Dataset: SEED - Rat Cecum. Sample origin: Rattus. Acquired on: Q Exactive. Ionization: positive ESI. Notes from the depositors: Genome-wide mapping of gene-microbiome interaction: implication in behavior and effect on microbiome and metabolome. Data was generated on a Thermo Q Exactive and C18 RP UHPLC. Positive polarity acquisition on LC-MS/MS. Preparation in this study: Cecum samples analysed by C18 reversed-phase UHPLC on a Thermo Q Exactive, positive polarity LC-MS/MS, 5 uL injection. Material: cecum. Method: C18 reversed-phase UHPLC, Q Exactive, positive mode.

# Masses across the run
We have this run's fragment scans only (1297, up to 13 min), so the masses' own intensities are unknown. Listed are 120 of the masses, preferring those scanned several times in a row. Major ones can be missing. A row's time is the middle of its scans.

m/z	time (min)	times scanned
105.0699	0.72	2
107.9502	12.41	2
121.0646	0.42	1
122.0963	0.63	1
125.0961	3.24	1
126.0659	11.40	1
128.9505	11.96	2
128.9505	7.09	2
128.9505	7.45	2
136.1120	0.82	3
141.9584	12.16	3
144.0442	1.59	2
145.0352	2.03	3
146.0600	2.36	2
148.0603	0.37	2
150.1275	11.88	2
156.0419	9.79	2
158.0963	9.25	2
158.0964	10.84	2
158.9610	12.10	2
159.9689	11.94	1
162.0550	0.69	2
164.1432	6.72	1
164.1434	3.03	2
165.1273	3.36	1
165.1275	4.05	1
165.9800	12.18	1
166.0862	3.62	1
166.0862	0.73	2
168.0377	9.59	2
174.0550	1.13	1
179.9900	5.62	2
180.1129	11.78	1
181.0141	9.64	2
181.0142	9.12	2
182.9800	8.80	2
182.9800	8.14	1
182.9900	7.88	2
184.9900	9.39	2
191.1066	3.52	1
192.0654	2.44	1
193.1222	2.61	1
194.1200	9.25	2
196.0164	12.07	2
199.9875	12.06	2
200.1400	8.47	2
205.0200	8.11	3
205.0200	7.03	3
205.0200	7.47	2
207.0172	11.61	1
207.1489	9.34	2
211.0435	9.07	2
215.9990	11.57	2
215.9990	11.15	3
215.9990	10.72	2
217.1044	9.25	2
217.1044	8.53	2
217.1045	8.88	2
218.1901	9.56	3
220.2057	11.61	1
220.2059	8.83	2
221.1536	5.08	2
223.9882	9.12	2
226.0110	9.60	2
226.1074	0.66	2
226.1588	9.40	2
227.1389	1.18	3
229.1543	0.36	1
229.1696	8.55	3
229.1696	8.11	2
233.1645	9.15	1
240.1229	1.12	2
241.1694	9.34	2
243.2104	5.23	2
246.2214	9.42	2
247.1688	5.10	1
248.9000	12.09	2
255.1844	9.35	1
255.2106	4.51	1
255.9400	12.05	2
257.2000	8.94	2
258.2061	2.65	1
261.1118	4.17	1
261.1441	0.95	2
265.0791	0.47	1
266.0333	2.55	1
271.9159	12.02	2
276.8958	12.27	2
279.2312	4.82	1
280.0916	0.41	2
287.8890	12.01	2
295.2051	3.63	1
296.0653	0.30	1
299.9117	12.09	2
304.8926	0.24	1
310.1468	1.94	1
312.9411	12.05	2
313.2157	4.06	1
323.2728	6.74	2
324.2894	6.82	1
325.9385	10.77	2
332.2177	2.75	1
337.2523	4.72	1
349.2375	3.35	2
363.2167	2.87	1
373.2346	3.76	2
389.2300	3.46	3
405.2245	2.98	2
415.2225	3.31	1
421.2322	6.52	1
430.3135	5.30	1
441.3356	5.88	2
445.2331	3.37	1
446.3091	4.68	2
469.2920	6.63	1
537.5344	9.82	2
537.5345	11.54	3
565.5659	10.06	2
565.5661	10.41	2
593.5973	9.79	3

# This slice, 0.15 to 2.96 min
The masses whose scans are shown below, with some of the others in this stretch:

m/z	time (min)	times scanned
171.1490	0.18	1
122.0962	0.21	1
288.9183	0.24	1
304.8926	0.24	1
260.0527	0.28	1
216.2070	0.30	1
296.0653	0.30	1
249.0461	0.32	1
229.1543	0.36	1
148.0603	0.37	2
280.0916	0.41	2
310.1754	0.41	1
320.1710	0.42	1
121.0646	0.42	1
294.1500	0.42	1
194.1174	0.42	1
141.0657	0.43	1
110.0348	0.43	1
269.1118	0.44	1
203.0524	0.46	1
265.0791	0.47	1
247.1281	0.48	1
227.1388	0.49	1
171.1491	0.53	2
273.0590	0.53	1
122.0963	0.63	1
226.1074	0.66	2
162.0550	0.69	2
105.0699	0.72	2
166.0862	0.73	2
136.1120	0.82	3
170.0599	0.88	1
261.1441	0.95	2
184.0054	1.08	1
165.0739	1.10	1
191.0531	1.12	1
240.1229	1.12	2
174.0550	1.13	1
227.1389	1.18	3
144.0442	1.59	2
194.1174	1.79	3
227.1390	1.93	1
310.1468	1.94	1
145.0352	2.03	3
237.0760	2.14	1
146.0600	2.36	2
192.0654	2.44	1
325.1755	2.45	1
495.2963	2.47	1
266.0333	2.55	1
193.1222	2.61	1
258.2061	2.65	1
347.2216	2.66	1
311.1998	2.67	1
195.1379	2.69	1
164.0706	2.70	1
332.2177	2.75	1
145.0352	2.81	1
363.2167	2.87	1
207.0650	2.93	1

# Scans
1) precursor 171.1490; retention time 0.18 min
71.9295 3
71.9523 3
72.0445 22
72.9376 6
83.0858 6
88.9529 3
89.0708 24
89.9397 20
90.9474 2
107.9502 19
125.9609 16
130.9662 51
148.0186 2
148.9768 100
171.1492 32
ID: Best ion formula, uncertain: C9H19N2O+. Much of the strong signal is not assigned to this ion.

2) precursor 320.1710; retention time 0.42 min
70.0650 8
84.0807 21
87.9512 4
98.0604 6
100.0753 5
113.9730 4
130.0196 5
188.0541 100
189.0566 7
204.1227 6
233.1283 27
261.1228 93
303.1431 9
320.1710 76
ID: Composition C15H22N5O3+; not identified further.
Peak assignments: 70.0650 C4H8N+; 84.0807 C5H10N+; 98.0604 C5H8NO+; 100.0753 C5H10NO+; 233.1283 C13H17N2O2+ (C2H5N3O lost); 261.1228 C14H17N2O3+ (CH5N3 lost); 320.1710 C15H22N5O3+ (precursor)

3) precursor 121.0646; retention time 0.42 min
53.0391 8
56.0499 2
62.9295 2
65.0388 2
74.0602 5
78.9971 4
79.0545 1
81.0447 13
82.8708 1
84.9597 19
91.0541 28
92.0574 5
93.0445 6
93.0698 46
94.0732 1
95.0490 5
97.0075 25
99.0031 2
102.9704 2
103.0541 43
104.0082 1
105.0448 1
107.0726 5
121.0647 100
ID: Composition C8H9O+; not identified further. This scan alone may not settle the call.
Peak assignments: 53.0391 C4H5+ (C4H4O lost); 65.0388 C5H5+ (C3H4O lost); 91.0541 C7H7+ (CH2O lost); 93.0698 C7H9+ (CO lost); 95.0490 C6H7O+ (C2H2 lost); 103.0541 C8H7+ (H2O lost); 121.0647 C8H9O+ (precursor)

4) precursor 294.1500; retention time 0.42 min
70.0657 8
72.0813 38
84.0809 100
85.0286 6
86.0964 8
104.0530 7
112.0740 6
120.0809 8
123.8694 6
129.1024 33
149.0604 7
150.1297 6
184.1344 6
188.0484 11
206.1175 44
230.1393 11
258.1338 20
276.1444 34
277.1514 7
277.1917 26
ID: Low-mass fragments fit 129.1024 C6H13N2O+, 120.0809 C8H10N+, 86.0964 C5H12N+, 85.0286 C4H5O2+, 84.0809 C5H10N+, 72.0813 C4H10N+.

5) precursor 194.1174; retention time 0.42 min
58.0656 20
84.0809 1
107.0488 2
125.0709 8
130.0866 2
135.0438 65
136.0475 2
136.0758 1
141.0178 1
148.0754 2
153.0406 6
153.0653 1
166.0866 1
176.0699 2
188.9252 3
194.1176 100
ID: Tentatively (4-carboxyphenyl)methyl-trimethylazanium, C[N+](C)(C)Cc1ccc(C(=O)O)cc1 (C11H16NO2, [M]+).
Chance of each structure for C11H16NO2 [M]+: (4-carboxyphenyl)methyl-trimethylazanium, C[N+](C)(C)Cc1ccc(C(=O)O)cc1 (0.55); (3-carboxyphenyl)methyl-trimethylazanium, C[N+](C)(C)Cc1cccc(C(=O)O)c1 (0.06); none of these (0.39)
Peak assignments: 58.0656 C3H8N+; 135.0438 C8H7O2+ (C3H9N lost); 194.1176 C11H16NO2+ (precursor)

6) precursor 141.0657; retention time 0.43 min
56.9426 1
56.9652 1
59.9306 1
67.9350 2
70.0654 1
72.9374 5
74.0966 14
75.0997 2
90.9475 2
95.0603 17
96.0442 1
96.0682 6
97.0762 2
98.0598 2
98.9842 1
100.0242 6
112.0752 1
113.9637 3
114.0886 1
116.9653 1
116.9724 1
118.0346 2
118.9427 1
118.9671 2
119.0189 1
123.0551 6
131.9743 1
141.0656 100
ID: Ion C6H9N2O2+, likely [M+H]+ of C6H8N2O2; structure open.

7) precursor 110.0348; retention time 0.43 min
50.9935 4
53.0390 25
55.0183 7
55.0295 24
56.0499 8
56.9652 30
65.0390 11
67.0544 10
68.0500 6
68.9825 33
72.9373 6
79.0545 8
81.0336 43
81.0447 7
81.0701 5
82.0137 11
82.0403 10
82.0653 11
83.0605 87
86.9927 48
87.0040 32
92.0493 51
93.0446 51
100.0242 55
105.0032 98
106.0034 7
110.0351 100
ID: Best ion formula, uncertain: C4H4N3O+. Possibly formed in the source.

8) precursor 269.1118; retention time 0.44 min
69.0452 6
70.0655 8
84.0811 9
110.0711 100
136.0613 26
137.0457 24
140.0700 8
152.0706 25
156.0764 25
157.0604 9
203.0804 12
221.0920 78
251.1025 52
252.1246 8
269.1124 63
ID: Best ion formula, uncertain: C12H17N2O5+. This scan alone may not settle the call.
Peak assignments: 69.0452 C3H5N2+; 70.0655 C4H8N+; 84.0811 C5H10N+; 136.0613 C4H10NO4+; 140.0700 C7H10NO2+; 152.0706 C8H10NO2+; 157.0604 C6H9N2O3+; 203.0804 C11H11N2O2+; 221.0920 C11H13N2O3+ (CH4O2 lost); 251.1025 C12H15N2O4+ (H2O lost); 269.1124 C12H17N2O5+ (precursor)

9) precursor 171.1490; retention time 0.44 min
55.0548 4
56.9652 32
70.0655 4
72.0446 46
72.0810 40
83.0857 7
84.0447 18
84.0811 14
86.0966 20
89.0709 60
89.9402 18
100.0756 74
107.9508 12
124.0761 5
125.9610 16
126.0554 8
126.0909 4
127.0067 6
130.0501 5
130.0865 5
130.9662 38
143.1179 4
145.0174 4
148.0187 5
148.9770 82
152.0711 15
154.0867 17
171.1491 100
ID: Ion C9H19N2O+, likely [M+H]+ of C9H18N2O; structure open. This scan alone may not settle the call.
Peak assignments: 55.0548 C4H7+; 70.0655 C4H8N+; 72.0446 C3H6NO+ (C6H13N lost); 72.0810 C4H10N+ (C5H9NO lost); 83.0857 C6H11+ (C3H8N2O lost); 84.0447 C4H6NO+ (C5H13N lost); 84.0811 C5H10N+ (C4H9NO lost); 86.0966 C5H12N+ (C4H7NO lost); 89.0709 C3H9N2O+ (C6H10 lost); 100.0756 C5H10NO+ (C4H9N lost); 126.0909 C7H12NO+ (C2H7N lost); 143.1179 C7H15N2O+ (C2H4 lost); 171.1491 C9H19N2O+ (precursor)

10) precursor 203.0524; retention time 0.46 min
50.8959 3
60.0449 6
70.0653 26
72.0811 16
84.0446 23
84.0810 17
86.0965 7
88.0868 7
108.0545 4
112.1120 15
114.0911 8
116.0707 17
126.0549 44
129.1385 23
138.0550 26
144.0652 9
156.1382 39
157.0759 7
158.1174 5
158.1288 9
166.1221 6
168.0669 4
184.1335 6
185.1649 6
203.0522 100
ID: Low-mass fragments fit 157.0759 C10H9N2+, 138.0550 C7H8NO2+, 126.0549 C6H8NO2+, 84.0446 C4H6NO+.

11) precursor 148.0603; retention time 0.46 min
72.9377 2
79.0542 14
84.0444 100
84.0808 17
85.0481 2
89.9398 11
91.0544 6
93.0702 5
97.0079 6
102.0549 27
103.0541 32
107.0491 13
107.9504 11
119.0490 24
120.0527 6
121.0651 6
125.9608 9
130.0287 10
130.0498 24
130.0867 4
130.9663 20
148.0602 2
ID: Likely glutamic acid, NC(CCC(=O)O)C(=O)O (C5H9NO4, [M+H]+).
Chance of each structure for C5H9NO4 [M+H]+: glutamic acid, NC(CCC(=O)O)C(=O)O (0.83); none of these (0.17)
Peak assignments: 84.0444 C4H6NO+ (CH2O2 + H2O lost); 102.0549 C4H8NO2+ (CH2O2 lost); 130.0498 C5H8NO3+ (H2O lost); 148.0602 C5H10NO4+ (precursor)

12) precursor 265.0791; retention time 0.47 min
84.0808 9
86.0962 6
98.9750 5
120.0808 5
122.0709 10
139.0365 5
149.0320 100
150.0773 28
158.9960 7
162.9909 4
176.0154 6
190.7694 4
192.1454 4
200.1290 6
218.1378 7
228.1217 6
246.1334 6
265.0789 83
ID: Tentatively Thymidine, Cc1cn(C2CC(O)C(CO)O2)c(=O)[nH]c1=O (C10H14N2O5, [M+Na]+).
Chance of each structure for C10H14N2O5 [M+Na]+: Thymidine, Cc1cn(C2CC(O)C(CO)O2)c(=O)[nH]c1=O (0.59); Cc1cn(C2OCC(O)C2CO)c(=O)nc1O (0.06); none of these (0.35)
Peak assignments: 84.0808 C5H10N+; 86.0962 C5H12N+; 120.0808 C8H10N+; 139.0365 C5H8NaO3+; 149.0320 C5H6N2NaO2+; 265.0789 C10H14N2NaO5+ (precursor)

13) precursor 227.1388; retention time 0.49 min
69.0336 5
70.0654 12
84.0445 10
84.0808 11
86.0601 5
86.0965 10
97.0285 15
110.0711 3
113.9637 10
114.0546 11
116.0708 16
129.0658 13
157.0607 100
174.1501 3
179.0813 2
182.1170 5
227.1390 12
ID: Likely pentobarbital, CCCC(C)C1(CC)C(=O)NC(=O)NC1=O (C11H18N2O3, [M+H]+). Likely class: Azolidines.
Chance of each structure for C11H18N2O3 [M+H]+: pentobarbital, CCCC(C)C1(CC)C(=O)NC(=O)NC1=O (0.70); none of these (0.30)
Peak assignments: 69.0336 C4H5O+; 70.0654 C4H8N+; 84.0445 C4H6NO+; 84.0808 C5H10N+; 86.0601 C4H8NO+; 86.0965 C5H12N+; 97.0285 C5H5O2+; 114.0546 C5H8NO2+; 116.0708 C5H10NO2+; 129.0658 C5H9N2O2+ (C6H10O lost); 157.0607 C6H9N2O3+ (C5H10 lost); 182.1170 C10H16NO2+ (CH3NO lost); 227.1390 C11H19N2O3+ (precursor)

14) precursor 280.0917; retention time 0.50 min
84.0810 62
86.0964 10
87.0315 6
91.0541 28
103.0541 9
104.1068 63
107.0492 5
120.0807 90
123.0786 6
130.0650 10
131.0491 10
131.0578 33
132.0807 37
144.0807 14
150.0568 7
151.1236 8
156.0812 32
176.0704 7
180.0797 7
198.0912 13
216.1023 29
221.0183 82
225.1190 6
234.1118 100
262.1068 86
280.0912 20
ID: Best ion formula, uncertain: C8H20NNaO6P+. Likely class: Glycerophospholipids.
Peak assignments: 84.0810 C5H10N+; 86.0964 C5H12N+; 91.0541 C7H7+; 103.0541 C8H7+; 104.1068 C5H14NO+; 107.0492 C7H7O+; 120.0807 C8H10N+; 123.0786 C6H12NaO+; 221.0183 C5H11NaO6P+ (C3H9N lost); 280.0912 C8H20NNaO6P+ (precursor)

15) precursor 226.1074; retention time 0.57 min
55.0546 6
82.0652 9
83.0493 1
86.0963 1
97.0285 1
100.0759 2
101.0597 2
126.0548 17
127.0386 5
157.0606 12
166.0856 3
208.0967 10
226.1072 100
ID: Composition C11H16NO4+; not identified further.
Peak assignments: 55.0546 C4H7+; 82.0652 C5H8N+; 83.0493 C5H7O+; 86.0963 C5H12N+; 97.0285 C5H5O2+; 100.0759 C5H10NO+; 101.0597 C5H9O2+; 126.0548 C6H8NO2+; 127.0386 C6H7O3+ (C5H9NO lost); 166.0856 C9H12NO2+ (C2H4O2 lost); 208.0967 C11H14NO3+ (H2O lost); 226.1072 C11H16NO4+ (precursor)

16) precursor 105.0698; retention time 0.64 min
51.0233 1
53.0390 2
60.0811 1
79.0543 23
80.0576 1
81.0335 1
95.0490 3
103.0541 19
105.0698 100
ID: Composition C8H9+; not identified further.
Peak assignments: 53.0390 C4H5+ (C4H4 lost); 79.0543 C6H7+ (C2H2 lost); 105.0698 C8H9+ (precursor)

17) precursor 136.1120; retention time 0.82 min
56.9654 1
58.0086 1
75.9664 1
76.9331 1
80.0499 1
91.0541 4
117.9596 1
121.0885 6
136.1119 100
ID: Composition C9H14N+; not identified further.
Peak assignments: 80.0499 C5H6N+ (C4H8 lost); 91.0541 C7H7+ (C2H7N lost); 121.0885 C8H11N+•; 136.1119 C9H14N+ (precursor)

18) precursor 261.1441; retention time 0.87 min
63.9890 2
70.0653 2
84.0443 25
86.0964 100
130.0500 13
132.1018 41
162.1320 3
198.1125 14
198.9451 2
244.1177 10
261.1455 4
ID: [M+H]+ of gamma-Glutamylleucine (C11H20N2O5); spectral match. C(=O)(O)C(CC(C)C)N=C(O)CCC(N)C(=O)O No standard was run, so an isomer is possible.
Peak assignments: 84.0443 C4H6NO+; 86.0964 C5H12N+; 130.0500 C5H8NO3+; 132.1018 C6H14NO2+; 198.1125 C10H16NO3+ (CH5NO2 lost); 244.1177 C11H18NO5+ (NH3 lost); 261.1455 C11H21N2O5+ (precursor)

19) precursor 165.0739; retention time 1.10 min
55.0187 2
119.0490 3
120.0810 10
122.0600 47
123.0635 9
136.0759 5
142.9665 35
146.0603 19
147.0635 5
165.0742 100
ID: Ion C9H10NO2+, likely [M+H]+ of C9H9NO2; structure open. What was isolated is the M+1 isotope of that ion.

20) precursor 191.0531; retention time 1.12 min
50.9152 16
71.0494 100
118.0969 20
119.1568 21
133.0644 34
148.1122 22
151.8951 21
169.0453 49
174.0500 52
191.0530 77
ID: Unassigned.

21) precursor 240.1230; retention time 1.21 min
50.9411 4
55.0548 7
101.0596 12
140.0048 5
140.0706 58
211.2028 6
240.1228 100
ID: Composition C12H18NO4+; not identified further.
Chance of each structure for C12H17NO4 [M+H]+: CCc1c(O)c(=O)ccn1CCCCC(=O)O (in silico) (0.17); none of these (0.83)
Peak assignments: 55.0548 C4H7+; 101.0596 C5H9O2+; 140.0706 C7H10NO2+; 240.1228 C12H18NO4+ (precursor)

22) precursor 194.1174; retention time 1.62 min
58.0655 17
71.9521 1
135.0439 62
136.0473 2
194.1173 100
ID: Composition C11H16NO2+; not identified further.
Peak assignments: 58.0655 C3H8N+; 135.0439 C8H7O2+ (C3H9N lost); 194.1173 C11H16NO2+ (precursor)

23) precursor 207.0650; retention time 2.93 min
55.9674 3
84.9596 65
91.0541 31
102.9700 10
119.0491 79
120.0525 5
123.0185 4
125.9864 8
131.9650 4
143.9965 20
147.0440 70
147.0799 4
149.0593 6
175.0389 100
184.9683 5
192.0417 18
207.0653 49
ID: Likely Sinapic acid, COc1cc(C=CC(=O)O)cc(OC)c1O or a close isomer (C11H12O5, [M+H-H2O]+).
Chance of each structure for C11H12O5 [M+H-H2O]+: Sinapic acid, COc1cc(C=CC(=O)O)cc(OC)c1O (0.42); none of these (0.58)
Peak assignments: 91.0541 C7H7+; 119.0491 C8H7O+ (C3H4O3 lost); 147.0440 C9H7O2+ (C2H4O2 lost); 149.0593 C9H9O2+ (C2H2O2 lost); 175.0389 C10H7O3+ (CH4O lost); 192.0417 C10H8O4+•; 207.0653 C11H11O4+ (precursor)

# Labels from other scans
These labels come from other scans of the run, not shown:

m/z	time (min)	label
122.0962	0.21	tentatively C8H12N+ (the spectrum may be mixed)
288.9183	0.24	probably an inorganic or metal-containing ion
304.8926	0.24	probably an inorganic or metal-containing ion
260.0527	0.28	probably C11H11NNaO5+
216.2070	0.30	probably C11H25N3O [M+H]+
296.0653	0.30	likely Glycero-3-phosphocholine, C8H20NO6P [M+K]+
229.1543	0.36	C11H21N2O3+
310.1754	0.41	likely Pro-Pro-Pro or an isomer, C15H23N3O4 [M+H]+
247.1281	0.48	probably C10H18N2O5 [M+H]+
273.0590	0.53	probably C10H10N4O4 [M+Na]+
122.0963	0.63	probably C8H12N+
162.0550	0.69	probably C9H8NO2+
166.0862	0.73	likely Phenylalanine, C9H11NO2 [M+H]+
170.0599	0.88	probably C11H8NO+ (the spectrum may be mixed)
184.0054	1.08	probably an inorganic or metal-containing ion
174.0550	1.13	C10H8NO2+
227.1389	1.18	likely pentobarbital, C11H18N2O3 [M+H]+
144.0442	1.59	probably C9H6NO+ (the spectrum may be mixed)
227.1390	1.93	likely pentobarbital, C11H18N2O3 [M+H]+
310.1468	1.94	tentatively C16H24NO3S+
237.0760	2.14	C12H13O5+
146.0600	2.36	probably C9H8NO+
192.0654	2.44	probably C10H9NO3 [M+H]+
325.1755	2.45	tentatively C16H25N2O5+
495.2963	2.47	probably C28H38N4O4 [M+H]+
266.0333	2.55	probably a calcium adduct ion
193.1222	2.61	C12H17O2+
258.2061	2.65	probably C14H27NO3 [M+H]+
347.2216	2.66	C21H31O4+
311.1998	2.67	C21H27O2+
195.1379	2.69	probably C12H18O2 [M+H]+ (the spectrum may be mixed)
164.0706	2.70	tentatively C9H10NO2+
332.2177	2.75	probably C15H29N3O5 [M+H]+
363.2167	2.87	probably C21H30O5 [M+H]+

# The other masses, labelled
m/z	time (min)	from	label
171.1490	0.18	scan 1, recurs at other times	tentatively C9H19N2O+ (the spectrum may be mixed) (perhaps background, or a peak's tail)
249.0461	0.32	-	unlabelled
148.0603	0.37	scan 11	likely glutamic acid, C5H9NO4 [M+H]+
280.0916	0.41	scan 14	tentatively C8H20NNaO6P+
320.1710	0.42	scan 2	C15H22N5O3+
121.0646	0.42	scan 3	probably C8H9O+
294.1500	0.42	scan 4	unlabelled
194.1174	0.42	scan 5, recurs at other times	tentatively (4-carboxyphenyl)methyl-trimethylazanium, C11H16NO2 [M]+, usually a lab contaminant (perhaps background, or a peak's tail)
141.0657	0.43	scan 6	probably C6H8N2O2 [M+H]+
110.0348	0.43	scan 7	tentatively C4H4N3O+
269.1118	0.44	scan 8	tentatively C12H17N2O5+
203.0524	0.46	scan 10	unlabelled
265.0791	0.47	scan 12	tentatively Thymidine, C10H14N2O5 [M+Na]+
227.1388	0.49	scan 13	likely pentobarbital, C11H18N2O3 [M+H]+
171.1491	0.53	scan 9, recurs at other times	probably C9H18N2O [M+H]+ (perhaps background, or a peak's tail)
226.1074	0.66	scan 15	C11H16NO4+
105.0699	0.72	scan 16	C8H9+
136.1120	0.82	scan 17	C9H14N+
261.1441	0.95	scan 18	putatively gamma-Glutamylleucine or an isomer, C11H20N2O5 [M+H]+
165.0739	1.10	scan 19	perhaps an isotope peak of C9H10NO2+
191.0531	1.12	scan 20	unlabelled
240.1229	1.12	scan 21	C12H18NO4+
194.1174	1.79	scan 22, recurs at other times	C11H16NO2+ (perhaps background, or a peak's tail)
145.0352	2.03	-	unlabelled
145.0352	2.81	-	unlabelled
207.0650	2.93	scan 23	likely Sinapic acid or an isomer, C11H12O5 [M+H-H2O]+